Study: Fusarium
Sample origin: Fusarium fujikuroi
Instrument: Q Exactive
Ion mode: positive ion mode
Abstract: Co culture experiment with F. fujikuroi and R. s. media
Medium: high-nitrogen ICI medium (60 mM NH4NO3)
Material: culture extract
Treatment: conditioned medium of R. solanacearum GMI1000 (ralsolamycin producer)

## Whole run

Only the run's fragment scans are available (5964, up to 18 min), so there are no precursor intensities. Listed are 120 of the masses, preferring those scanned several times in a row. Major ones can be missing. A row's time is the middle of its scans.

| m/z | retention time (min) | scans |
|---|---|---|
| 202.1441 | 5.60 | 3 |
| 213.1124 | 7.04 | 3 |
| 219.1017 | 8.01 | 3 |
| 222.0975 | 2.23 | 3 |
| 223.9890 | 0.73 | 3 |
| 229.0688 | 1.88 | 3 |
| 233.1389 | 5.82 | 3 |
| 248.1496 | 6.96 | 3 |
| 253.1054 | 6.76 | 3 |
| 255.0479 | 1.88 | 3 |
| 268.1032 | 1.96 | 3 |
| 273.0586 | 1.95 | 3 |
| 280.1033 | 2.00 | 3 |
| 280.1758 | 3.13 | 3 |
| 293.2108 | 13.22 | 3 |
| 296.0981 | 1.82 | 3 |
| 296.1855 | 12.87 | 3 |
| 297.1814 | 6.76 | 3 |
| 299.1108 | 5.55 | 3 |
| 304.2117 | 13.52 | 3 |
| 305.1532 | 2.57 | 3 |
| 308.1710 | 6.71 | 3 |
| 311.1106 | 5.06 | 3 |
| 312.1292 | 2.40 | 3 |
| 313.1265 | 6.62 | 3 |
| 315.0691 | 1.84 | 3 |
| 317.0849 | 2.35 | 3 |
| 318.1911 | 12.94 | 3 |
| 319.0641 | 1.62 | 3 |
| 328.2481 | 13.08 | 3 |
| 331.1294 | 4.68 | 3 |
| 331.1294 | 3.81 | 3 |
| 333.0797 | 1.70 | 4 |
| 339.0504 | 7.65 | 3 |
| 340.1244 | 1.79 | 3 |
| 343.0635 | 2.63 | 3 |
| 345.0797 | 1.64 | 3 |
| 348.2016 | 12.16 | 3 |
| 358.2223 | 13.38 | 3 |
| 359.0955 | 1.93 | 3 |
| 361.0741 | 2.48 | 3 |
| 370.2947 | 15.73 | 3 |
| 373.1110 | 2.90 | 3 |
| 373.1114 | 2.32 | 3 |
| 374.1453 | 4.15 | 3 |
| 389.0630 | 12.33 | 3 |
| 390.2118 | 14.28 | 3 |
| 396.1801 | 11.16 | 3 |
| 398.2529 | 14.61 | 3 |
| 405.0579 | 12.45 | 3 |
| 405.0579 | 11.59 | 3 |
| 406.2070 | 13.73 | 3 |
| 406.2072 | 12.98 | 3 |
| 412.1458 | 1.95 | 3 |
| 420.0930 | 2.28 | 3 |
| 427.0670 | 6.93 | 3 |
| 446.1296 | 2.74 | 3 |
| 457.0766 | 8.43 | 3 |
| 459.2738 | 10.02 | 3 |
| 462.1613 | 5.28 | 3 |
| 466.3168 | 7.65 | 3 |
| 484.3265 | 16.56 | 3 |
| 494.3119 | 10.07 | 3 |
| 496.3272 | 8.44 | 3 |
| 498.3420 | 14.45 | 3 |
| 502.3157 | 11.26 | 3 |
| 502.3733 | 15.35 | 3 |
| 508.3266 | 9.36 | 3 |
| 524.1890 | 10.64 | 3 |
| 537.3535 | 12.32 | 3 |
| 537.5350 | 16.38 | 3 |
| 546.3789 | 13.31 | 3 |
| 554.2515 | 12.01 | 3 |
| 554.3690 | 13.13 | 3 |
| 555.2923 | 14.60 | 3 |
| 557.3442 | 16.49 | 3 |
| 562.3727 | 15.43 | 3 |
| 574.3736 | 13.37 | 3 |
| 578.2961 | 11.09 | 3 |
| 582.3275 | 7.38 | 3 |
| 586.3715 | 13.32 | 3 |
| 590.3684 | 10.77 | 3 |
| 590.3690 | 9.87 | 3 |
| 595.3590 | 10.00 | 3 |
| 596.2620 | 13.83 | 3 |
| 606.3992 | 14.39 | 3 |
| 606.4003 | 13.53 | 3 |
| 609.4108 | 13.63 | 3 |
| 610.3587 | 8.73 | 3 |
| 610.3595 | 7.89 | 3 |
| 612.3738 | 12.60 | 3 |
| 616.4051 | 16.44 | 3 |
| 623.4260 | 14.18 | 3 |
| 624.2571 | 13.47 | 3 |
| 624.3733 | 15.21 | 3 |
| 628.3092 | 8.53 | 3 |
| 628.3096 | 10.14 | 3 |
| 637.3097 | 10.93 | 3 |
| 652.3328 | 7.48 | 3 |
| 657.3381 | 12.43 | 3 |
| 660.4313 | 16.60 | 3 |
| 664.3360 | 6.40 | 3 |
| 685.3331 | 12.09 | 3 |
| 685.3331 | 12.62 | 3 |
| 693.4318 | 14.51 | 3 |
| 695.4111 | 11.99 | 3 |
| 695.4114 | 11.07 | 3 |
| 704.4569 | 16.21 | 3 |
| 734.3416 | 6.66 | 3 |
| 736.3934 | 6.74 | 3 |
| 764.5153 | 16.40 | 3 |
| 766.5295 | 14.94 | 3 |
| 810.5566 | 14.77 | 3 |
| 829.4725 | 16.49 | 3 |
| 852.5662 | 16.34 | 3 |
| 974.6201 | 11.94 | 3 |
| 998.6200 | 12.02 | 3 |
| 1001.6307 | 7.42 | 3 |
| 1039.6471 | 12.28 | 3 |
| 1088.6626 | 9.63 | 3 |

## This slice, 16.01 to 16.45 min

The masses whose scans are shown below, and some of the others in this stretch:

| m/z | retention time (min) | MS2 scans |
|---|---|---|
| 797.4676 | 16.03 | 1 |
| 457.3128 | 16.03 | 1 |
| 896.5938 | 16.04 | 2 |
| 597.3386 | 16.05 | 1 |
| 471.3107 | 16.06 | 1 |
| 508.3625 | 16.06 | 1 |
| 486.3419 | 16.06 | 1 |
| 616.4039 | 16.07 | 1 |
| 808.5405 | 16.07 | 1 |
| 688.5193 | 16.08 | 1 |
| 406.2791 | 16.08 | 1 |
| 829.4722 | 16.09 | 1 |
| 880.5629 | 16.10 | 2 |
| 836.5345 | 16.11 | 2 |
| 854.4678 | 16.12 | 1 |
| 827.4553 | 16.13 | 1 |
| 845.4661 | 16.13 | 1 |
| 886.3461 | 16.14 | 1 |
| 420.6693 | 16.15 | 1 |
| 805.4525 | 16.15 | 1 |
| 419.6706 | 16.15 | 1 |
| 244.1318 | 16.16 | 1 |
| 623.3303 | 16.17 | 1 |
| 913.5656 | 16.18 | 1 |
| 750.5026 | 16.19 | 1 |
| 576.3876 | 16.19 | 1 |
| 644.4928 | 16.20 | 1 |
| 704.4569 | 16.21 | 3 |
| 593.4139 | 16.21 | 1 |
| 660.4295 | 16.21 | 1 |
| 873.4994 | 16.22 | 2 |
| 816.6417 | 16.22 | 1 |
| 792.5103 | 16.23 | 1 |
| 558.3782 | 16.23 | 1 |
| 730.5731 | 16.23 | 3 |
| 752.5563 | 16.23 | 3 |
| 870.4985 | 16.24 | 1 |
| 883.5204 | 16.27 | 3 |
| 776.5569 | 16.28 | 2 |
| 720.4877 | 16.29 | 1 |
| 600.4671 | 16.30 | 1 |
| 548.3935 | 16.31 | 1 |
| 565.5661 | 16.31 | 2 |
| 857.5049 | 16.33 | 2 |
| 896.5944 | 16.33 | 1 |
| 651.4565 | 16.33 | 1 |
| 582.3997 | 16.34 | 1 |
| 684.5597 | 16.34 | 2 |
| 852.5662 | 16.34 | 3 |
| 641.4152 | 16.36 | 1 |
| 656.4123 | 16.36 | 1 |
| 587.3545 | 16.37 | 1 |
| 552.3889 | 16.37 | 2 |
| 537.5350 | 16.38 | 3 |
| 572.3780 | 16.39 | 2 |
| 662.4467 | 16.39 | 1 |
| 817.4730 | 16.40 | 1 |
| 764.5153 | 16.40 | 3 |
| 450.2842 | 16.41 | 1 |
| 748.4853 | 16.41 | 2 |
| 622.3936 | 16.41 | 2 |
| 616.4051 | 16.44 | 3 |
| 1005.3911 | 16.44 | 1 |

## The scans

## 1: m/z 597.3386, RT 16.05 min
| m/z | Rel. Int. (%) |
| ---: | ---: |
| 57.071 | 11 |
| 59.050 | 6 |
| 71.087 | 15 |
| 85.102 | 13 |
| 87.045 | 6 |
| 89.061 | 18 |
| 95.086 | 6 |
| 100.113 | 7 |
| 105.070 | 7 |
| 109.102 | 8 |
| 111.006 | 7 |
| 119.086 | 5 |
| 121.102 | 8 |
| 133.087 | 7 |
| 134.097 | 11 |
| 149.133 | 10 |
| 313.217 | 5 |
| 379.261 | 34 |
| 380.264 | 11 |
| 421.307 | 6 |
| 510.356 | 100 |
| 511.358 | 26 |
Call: By mass alone: 149.133 C11H17+, 134.097 C9H12N+, 133.087 C6H13O3+, 121.102 C9H13+, 119.086 C9H11+, 109.102 C8H13+, 105.070 C8H9+, 100.113 C6H14N+, 95.086 C7H11+, 89.061 C4H9O2+, 87.045 C4H7O2+, 85.102 C6H13+.

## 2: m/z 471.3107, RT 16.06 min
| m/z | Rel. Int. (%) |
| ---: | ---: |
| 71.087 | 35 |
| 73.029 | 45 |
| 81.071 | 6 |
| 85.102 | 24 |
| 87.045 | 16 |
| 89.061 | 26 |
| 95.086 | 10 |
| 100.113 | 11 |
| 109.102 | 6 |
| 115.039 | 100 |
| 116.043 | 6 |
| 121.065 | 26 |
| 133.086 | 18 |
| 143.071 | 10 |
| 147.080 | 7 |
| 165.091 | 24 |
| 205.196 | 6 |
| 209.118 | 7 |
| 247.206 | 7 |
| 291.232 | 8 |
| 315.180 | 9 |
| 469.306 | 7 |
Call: Tentative composition C29H43O5+. The call may need more than this one scan.
Peak assignments: 291.232 C19H31O2+; 247.206 C17H27O+; 209.118 C12H17O3+; 205.196 C15H25+; 165.091 C10H13O2+; 147.080 C10H11O+; 121.065 C8H9O+; 115.039 C5H7O3+; 109.102 C8H13+; 95.086 C7H11+; 87.045 C4H7O2+; 85.102 C6H13+; 81.071 C6H9+; 73.029 C3H5O2+; 71.087 C5H11+

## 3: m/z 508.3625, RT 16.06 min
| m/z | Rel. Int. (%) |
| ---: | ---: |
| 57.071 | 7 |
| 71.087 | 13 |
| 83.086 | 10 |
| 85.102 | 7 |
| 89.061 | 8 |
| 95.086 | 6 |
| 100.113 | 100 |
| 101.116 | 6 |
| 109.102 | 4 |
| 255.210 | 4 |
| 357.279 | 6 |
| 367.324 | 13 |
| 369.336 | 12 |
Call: Ranked ion formulas (unconfirmed): C29H50NO6+, score 0.77. Under C29H50NO6+: fragment formulas: 369.336 C23H45O3+, 357.279 C24H37O2+, 109.102 C8H13+, 100.113 C6H14N+, 95.086 C7H11+, 85.102 C6H13+, 83.086 C6H11+, 71.087 C5H11+, 57.071 C4H9+.

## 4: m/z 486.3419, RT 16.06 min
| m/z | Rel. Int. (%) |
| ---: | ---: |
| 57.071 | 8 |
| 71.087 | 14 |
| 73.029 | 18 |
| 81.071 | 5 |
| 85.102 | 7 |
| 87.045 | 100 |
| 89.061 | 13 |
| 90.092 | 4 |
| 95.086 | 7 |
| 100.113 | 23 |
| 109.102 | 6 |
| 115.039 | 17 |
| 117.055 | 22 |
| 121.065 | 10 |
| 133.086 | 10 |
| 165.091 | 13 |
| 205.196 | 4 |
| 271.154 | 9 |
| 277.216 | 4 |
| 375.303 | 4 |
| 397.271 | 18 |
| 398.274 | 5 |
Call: Composition C26H48NO7+; not identified further.
Peak assignments: 277.216 C18H29O2+; 271.154 C14H23O5+; 205.196 C15H25+; 165.091 C10H13O2+; 121.065 C8H9O+; 117.055 C5H9O3+; 115.039 C5H7O3+; 109.102 C8H13+; 95.086 C7H11+; 87.045 C4H7O2+; 85.102 C6H13+; 81.071 C6H9+; 73.029 C3H5O2+; 71.087 C5H11+; 57.071 C4H9+

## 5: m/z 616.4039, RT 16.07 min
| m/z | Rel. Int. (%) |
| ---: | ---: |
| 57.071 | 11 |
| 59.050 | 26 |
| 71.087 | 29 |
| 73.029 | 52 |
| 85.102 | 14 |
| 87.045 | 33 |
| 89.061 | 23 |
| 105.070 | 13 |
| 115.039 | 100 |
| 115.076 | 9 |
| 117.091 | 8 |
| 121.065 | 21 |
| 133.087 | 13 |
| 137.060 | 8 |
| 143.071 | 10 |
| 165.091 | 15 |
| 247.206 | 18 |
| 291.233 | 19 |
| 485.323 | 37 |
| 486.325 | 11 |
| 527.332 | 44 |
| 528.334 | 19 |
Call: Composition C32H58NO10+; not identified further.
Peak assignments: 291.233 C19H31O2+; 247.206 C17H27O+; 165.091 C10H13O2+; 137.060 C8H9O2+; 133.087 C6H13O3+; 121.065 C8H9O+; 117.091 C6H13O2+; 115.076 C6H11O2+; 115.039 C5H7O3+; 105.070 C8H9+; 89.061 C4H9O2+; 87.045 C4H7O2+; 85.102 C6H13+; 73.029 C3H5O2+; 71.087 C5H11+; 59.050 C3H7O+; 57.071 C4H9+

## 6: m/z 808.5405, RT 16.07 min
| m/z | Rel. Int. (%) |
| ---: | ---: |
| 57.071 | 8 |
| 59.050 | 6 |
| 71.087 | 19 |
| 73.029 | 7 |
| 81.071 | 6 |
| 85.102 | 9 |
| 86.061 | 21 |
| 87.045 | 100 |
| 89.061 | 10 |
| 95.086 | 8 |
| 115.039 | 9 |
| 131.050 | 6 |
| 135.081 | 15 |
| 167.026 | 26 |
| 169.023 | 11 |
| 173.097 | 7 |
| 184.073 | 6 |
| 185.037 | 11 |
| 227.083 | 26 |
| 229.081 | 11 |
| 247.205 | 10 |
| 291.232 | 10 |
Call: Tentative composition C41H78NO14+.
Peak assignments: 291.232 C19H31O2+; 173.097 C12H13O+; 135.081 C9H11O+; 131.050 C9H7O+; 115.039 C5H7O3+; 95.086 C7H11+; 89.061 C4H9O2+; 87.045 C4H7O2+; 85.102 C6H13+; 81.071 C6H9+; 73.029 C3H5O2+; 71.087 C5H11+; 59.050 C3H7O+; 57.071 C4H9+

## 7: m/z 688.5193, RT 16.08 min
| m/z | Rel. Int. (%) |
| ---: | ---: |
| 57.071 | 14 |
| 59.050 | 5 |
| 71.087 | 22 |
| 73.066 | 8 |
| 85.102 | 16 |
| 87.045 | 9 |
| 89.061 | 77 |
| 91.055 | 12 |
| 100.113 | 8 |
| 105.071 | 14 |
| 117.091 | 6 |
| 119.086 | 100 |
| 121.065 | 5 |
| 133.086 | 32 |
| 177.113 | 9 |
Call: Tentatively CCCCCCCCCCCCOCCOCCOCCOCCOCCOCCOCCOCCOCCOCCOCCO or a related isomer (C34H70O12, [M+NH4]+).
Peak assignments: 177.113 C8H17O4+; 133.086 C6H13O3+; 121.065 C8H9O+; 119.086 C9H11+; 117.091 C6H13O2+; 105.071 C8H9+; 91.055 C7H7+; 89.061 C4H9O2+; 87.045 C4H7O2+; 85.102 C6H13+; 73.066 C4H9O+; 71.087 C5H11+; 59.050 C3H7O+; 57.071 C4H9+

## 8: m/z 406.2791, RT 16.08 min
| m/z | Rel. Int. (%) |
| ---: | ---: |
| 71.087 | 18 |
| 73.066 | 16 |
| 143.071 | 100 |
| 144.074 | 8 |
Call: Ranked ion formulas (unconfirmed): C20H40NO7+, score 0.33.

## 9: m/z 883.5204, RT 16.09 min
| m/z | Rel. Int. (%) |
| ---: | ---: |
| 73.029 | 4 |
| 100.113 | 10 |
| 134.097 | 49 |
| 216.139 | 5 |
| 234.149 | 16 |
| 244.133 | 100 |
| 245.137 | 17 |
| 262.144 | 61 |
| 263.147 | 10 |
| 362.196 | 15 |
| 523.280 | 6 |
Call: By mass alone: 134.097 C9H12N+, 100.113 C6H14N+.

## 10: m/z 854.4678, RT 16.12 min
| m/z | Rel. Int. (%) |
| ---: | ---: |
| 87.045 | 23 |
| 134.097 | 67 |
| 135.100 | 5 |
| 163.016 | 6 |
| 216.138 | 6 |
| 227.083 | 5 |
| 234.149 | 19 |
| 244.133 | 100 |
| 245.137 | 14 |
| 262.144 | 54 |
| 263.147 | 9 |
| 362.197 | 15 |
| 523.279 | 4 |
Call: By mass alone: 134.097 C9H12N+, 87.045 C4H7O2+.

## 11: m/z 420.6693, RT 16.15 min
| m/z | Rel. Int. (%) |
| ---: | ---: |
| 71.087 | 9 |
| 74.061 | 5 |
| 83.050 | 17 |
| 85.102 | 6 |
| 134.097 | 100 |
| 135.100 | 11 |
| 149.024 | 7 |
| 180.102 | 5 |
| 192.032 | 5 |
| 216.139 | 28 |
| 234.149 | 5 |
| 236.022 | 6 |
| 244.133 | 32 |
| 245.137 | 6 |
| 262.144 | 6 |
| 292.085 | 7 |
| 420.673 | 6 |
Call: By mass alone: 134.097 C9H12N+, 85.102 C6H13+, 83.050 C5H7O+.

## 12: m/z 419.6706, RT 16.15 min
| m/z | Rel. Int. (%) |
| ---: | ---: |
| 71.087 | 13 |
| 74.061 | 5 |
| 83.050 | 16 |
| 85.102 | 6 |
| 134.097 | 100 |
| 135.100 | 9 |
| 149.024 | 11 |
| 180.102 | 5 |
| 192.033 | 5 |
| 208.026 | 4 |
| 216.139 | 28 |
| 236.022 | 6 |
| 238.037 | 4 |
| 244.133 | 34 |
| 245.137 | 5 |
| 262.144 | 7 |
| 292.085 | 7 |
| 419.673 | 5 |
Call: By mass alone: 134.097 C9H12N+, 85.102 C6H13+, 83.050 C5H7O+.

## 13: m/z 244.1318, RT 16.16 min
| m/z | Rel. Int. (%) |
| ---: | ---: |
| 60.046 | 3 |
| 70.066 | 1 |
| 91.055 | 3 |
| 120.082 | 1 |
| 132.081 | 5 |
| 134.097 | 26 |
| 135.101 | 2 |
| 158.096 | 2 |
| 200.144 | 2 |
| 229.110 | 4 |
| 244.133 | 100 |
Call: Likely formula C15H17NO2 ([M+H]+, ion C15H18NO2+).
Peak assignments: 244.133 precursor; 229.110 C14H15NO2+•; 200.144 C14H18N+ (loss of CO2); 158.096 C11H12N+ (loss of C4H6O2); 134.097 C9H12N+; 132.081 C9H10N+; 120.082 C8H10N+; 91.055 C7H7+; 70.066 C4H8N+; 60.046 C2H6NO+

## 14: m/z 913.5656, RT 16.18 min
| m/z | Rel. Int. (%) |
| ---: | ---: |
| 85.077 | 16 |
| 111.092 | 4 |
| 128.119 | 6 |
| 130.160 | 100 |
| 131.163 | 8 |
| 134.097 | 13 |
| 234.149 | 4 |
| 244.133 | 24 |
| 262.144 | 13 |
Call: By mass alone: 134.097 C9H12N+, 130.160 C8H20N+, 85.077 C4H9N2+.

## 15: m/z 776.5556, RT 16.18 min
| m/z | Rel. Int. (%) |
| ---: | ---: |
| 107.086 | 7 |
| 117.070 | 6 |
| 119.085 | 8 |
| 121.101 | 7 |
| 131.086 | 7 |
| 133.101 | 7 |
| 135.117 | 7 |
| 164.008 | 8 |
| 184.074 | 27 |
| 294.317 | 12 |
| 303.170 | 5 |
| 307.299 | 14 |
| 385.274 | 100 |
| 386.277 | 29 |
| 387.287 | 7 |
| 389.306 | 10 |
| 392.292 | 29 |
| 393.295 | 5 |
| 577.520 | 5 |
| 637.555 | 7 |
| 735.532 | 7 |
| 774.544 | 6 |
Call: [M+H]+ of C45H78NO7P. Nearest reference: PE O-40:7; the fit is partial.
Peak assignments: 392.292 C24H40O4+•; 294.317 C20H40N+; 184.074 C5H15NO4P+; 135.117 C10H15+; 133.101 C10H13+; 131.086 C10H11+; 121.101 C9H13+; 119.085 C9H11+; 117.070 C9H9+; 107.086 C8H11+

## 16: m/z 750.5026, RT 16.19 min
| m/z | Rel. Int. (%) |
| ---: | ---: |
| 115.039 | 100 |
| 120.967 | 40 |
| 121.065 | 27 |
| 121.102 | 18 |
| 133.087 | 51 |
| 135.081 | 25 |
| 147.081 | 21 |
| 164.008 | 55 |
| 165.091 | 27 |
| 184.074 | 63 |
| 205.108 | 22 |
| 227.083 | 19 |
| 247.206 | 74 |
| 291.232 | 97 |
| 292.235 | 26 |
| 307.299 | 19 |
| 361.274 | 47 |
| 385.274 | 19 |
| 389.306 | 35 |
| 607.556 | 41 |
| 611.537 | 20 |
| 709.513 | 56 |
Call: [M+H]+ of PC 34:6, C42H72NO8P (rule-based lipid annotation).
Peak assignments: 389.306 C25H41O3+; 361.274 C23H37O3+; 307.299 C21H39O+; 291.232 C19H31O2+; 247.206 C17H27O+; 227.083 C11H16O3P+; 205.108 C9H17O5+; 184.074 C5H15NO4P+; 165.091 C10H13O2+; 147.081 C10H11O+; 135.081 C9H11O+; 121.102 C9H13+; 121.065 C8H9O+; 115.039 C5H7O3+

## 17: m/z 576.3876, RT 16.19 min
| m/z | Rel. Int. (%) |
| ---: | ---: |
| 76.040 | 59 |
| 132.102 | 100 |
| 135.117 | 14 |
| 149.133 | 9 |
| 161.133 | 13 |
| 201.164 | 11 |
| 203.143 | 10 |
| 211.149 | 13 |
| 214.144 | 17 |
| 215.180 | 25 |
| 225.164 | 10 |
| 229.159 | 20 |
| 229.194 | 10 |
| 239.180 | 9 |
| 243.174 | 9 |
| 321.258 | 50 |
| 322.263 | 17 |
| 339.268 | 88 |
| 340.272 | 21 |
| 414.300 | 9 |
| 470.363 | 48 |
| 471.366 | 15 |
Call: Tentative composition C33H54NO7+. Another ion of the same compound would help confirm this.
Peak assignments: 470.363 C30H48NO3+; 339.268 C24H35O+; 321.258 C24H33+; 243.174 C17H23O+; 239.180 C18H23+; 229.159 C16H21O+; 225.164 C17H21+; 215.180 C16H23+; 214.144 C11H20NO3+; 211.149 C16H19+; 203.143 C14H19O+; 201.164 C15H21+; 161.133 C12H17+; 149.133 C11H17+; 135.117 C10H15+; 132.102 C6H14NO2+; 76.040 C2H6NO2+

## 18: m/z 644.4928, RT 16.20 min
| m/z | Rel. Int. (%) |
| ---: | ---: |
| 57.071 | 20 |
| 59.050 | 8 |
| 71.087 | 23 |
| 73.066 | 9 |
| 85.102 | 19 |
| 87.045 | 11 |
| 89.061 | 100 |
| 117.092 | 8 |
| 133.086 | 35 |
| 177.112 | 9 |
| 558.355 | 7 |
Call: Tentatively CCCCCCCCCCCCOCCOCCOCCOCCOCCOCCOCCOCCOCCOCCO or a related isomer (C32H66O11, [M+NH4]+). Class: Organooxygen compounds.
Peak assignments: 177.112 C8H17O4+; 133.086 C6H13O3+; 117.092 C6H13O2+; 89.061 C4H9O2+; 87.045 C4H7O2+; 85.102 C6H13+; 73.066 C4H9O+; 71.087 C5H11+; 57.071 C4H9+

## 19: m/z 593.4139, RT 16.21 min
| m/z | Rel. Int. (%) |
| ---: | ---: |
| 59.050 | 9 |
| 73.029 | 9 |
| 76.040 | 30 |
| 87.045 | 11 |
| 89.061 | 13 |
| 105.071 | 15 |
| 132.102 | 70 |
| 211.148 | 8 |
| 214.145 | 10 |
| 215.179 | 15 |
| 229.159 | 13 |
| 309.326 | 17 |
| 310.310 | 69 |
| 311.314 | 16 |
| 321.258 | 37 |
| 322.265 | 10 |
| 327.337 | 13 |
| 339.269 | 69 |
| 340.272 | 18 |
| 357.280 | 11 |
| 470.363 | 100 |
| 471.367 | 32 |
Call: Likely formula C33H53NO7 ([M+NH4]+, ion C33H57N2O7+).
Peak assignments: 470.363 C30H48NO3+; 357.280 C24H37O2+; 339.269 C24H35O+; 327.337 C20H43N2O+; 321.258 C24H33+; 309.326 C20H41N2+; 229.159 C16H21O+; 215.179 C16H23+; 214.145 C11H20NO3+; 211.148 C16H19+; 132.102 C6H14NO2+; 105.071 C8H9+; 87.045 C4H7O2+; 76.040 C2H6NO2+; 73.029 C3H5O2+; 59.050 C3H7O+

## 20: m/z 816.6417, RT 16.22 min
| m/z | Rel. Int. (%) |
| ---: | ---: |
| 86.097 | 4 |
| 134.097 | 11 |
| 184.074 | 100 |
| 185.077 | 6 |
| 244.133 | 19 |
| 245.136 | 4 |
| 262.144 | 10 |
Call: Probably PC 38:1, C46H90NO8P, as [M+H]+.
Peak assignments: 262.144 C15H20NO3+; 244.133 C15H18NO2+; 184.074 C5H15NO4P+; 134.097 C9H12N+; 86.097 C5H12N+

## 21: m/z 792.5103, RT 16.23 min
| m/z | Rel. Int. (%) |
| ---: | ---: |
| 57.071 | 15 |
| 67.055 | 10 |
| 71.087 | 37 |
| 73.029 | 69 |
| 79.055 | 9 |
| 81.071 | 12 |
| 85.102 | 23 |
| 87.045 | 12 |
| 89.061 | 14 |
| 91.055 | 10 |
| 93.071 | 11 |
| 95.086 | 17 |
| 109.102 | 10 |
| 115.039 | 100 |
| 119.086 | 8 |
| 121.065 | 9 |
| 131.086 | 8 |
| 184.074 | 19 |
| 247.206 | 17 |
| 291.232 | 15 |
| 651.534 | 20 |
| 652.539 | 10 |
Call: By mass alone: 131.086 C10H11+, 121.065 C8H9O+, 119.086 C9H11+, 115.039 C5H7O3+, 109.102 C8H13+, 95.086 C7H11+, 93.071 C7H9+, 91.055 C7H7+, 89.061 C4H9O2+, 87.045 C4H7O2+, 85.102 C6H13+, 81.071 C6H9+.

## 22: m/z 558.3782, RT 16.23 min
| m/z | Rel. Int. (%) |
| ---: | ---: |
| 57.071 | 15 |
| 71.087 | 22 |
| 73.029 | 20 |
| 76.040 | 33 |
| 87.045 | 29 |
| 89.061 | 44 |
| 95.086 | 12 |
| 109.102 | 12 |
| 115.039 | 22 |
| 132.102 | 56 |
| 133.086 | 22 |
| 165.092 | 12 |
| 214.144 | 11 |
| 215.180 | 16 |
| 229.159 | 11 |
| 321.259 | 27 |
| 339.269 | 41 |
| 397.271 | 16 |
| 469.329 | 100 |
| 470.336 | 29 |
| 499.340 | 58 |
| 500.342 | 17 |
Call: By mass alone: 133.086 C6H13O3+, 132.102 C6H14NO2+, 115.039 C5H7O3+, 109.102 C8H13+, 95.086 C7H11+, 89.061 C4H9O2+, 87.045 C4H7O2+.

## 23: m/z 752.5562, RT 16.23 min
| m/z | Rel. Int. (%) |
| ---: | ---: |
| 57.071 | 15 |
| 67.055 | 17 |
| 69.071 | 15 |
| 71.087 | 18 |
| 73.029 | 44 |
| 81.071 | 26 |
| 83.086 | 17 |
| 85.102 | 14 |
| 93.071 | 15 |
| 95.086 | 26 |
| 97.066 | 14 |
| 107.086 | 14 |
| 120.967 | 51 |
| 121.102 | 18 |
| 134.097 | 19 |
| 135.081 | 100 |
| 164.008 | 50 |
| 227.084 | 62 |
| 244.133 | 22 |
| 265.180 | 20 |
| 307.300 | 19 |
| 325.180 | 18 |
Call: A weak lead: PE O-36:2, C41H80NO7P, [M+Na]+. This scan alone may not settle the call.
Peak assignments: 325.180 C21H25O3+; 307.300 C21H39O+; 265.180 C16H25O3+; 244.133 C15H18NO2+; 164.008 C2H8NNaO4P+; 135.081 C9H11O+; 134.097 C9H12N+; 121.102 C9H13+; 107.086 C8H11+; 97.066 C6H9O+; 95.086 C7H11+; 93.071 C7H9+; 85.102 C6H13+; 83.086 C6H11+; 81.071 C6H9+; 73.029 C3H5O2+; 71.087 C5H11+; 69.071 C5H9+; 67.055 C5H7+; 57.071 C4H9+

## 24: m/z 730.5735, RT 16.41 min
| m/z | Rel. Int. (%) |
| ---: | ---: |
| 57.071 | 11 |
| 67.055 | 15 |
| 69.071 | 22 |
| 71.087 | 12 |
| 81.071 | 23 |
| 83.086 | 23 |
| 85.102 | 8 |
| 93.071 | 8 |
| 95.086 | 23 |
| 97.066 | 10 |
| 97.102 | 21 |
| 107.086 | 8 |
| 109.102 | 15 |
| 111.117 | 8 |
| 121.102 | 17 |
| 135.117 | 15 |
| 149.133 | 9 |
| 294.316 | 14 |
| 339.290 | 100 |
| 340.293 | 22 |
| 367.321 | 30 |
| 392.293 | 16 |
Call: Composition C41H81NO7P+; not identified further. Class: Glycerophospholipids.
Peak assignments: 392.293 C20H43NO4P+; 367.321 C23H43O3+; 339.290 C21H39O3+; 294.316 C20H40N+; 149.133 C11H17+; 135.117 C10H15+; 121.102 C9H13+; 111.117 C8H15+; 109.102 C8H13+; 107.086 C8H11+; 97.102 C7H13+; 97.066 C6H9O+; 95.086 C7H11+; 93.071 C7H9+; 85.102 C6H13+; 83.086 C6H11+; 81.071 C6H9+; 71.087 C5H11+; 69.071 C5H9+; 67.055 C5H7+; 57.071 C4H9+

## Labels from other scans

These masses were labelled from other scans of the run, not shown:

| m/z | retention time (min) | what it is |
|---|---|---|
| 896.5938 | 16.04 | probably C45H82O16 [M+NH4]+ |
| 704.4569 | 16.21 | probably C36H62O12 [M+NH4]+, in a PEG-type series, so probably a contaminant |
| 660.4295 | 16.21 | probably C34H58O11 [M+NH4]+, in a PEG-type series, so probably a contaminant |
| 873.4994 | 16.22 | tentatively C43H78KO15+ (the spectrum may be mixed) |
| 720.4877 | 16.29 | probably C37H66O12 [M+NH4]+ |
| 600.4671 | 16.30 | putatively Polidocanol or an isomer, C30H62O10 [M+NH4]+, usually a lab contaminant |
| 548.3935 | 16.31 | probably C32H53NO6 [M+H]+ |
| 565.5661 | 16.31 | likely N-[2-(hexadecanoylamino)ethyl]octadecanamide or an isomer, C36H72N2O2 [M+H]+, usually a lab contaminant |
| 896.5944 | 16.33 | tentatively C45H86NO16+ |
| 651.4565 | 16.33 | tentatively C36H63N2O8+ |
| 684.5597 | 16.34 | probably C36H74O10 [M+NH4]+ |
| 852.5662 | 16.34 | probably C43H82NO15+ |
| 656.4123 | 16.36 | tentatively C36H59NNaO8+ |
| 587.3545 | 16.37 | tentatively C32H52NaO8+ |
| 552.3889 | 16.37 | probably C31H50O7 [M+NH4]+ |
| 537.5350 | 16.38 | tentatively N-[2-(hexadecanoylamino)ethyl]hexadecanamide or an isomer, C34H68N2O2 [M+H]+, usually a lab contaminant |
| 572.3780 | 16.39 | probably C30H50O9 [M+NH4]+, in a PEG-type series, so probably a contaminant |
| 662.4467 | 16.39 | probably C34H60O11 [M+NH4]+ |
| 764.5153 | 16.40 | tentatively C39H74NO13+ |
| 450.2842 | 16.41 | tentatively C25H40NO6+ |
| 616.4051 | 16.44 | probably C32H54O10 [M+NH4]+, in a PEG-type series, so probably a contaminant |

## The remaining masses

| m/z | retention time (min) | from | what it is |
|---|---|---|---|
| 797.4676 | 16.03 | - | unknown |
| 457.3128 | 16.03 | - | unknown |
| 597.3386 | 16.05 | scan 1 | unknown |
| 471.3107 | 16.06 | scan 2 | tentatively C29H43O5+ |
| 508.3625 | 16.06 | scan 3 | unknown |
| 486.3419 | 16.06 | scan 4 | C26H48NO7+ |
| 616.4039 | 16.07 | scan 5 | C32H58NO10+ |
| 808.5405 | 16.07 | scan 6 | tentatively C41H78NO14+ |
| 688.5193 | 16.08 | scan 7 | tentatively CCCCCCCCCCCCOCCOCCOCCOCCOCCOCCOCCOCCOCCOCCOCCO or an isomer, C34H70O12 [M+NH4]+, usually a lab contaminant |
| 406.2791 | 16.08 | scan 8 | unknown |
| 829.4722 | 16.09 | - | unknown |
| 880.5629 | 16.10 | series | probably an ethoxylated polymer, one of a series 44.026 Da apart in neutral mass |
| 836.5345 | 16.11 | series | probably an ethoxylated polymer, one of a series 44.026 Da apart in neutral mass |
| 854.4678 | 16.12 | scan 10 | unknown |
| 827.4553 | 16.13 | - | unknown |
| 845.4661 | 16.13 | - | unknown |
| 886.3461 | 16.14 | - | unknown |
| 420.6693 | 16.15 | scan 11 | unknown |
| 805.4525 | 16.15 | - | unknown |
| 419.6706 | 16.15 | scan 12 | unknown |
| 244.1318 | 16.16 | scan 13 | probably C15H17NO2 [M+H]+ |
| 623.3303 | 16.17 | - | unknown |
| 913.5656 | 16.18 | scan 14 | unknown |
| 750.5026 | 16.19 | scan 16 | PC 34:6, C42H72NO8P [M+H]+ |
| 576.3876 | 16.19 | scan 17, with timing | probably [M+H]+ of the molecule that gives 593.4139 (C33H53NO7) |
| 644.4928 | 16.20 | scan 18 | tentatively CCCCCCCCCCCCOCCOCCOCCOCCOCCOCCOCCOCCOCCOCCO or an isomer, C32H66O11 [M+NH4]+, usually a lab contaminant |
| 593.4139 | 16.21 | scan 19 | probably C33H53NO7 [M+NH4]+ |
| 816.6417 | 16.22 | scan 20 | likely PC 38:1, C46H90NO8P [M+H]+ |
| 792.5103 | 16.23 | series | probably an ethoxylated polymer, one of a series 44.026 Da apart in neutral mass |
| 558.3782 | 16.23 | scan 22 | unknown |
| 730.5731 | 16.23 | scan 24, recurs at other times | C41H81NO7P+ (perhaps background, or a peak's tail) |
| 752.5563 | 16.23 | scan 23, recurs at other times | tentatively PE O-36:2, C41H80NO7P [M+Na]+ (perhaps background, or a peak's tail) |
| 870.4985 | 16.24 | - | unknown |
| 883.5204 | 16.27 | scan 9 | unknown |
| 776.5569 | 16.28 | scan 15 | tentatively PE O-40:7 or an isomer, C45H78NO7P [M+H]+ |
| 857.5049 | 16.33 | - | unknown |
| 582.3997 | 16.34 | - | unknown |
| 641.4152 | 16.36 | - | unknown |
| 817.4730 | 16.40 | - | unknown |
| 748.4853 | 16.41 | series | probably an ethoxylated polymer, one of a series 44.026 Da apart in neutral mass |
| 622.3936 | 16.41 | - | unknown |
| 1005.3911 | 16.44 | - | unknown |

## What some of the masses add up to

- At 16.21 min, 2 masses probably come from one molecule, C33H53NO7: 593.4139 [M+NH4]+ and 576.3876 [M+H]+.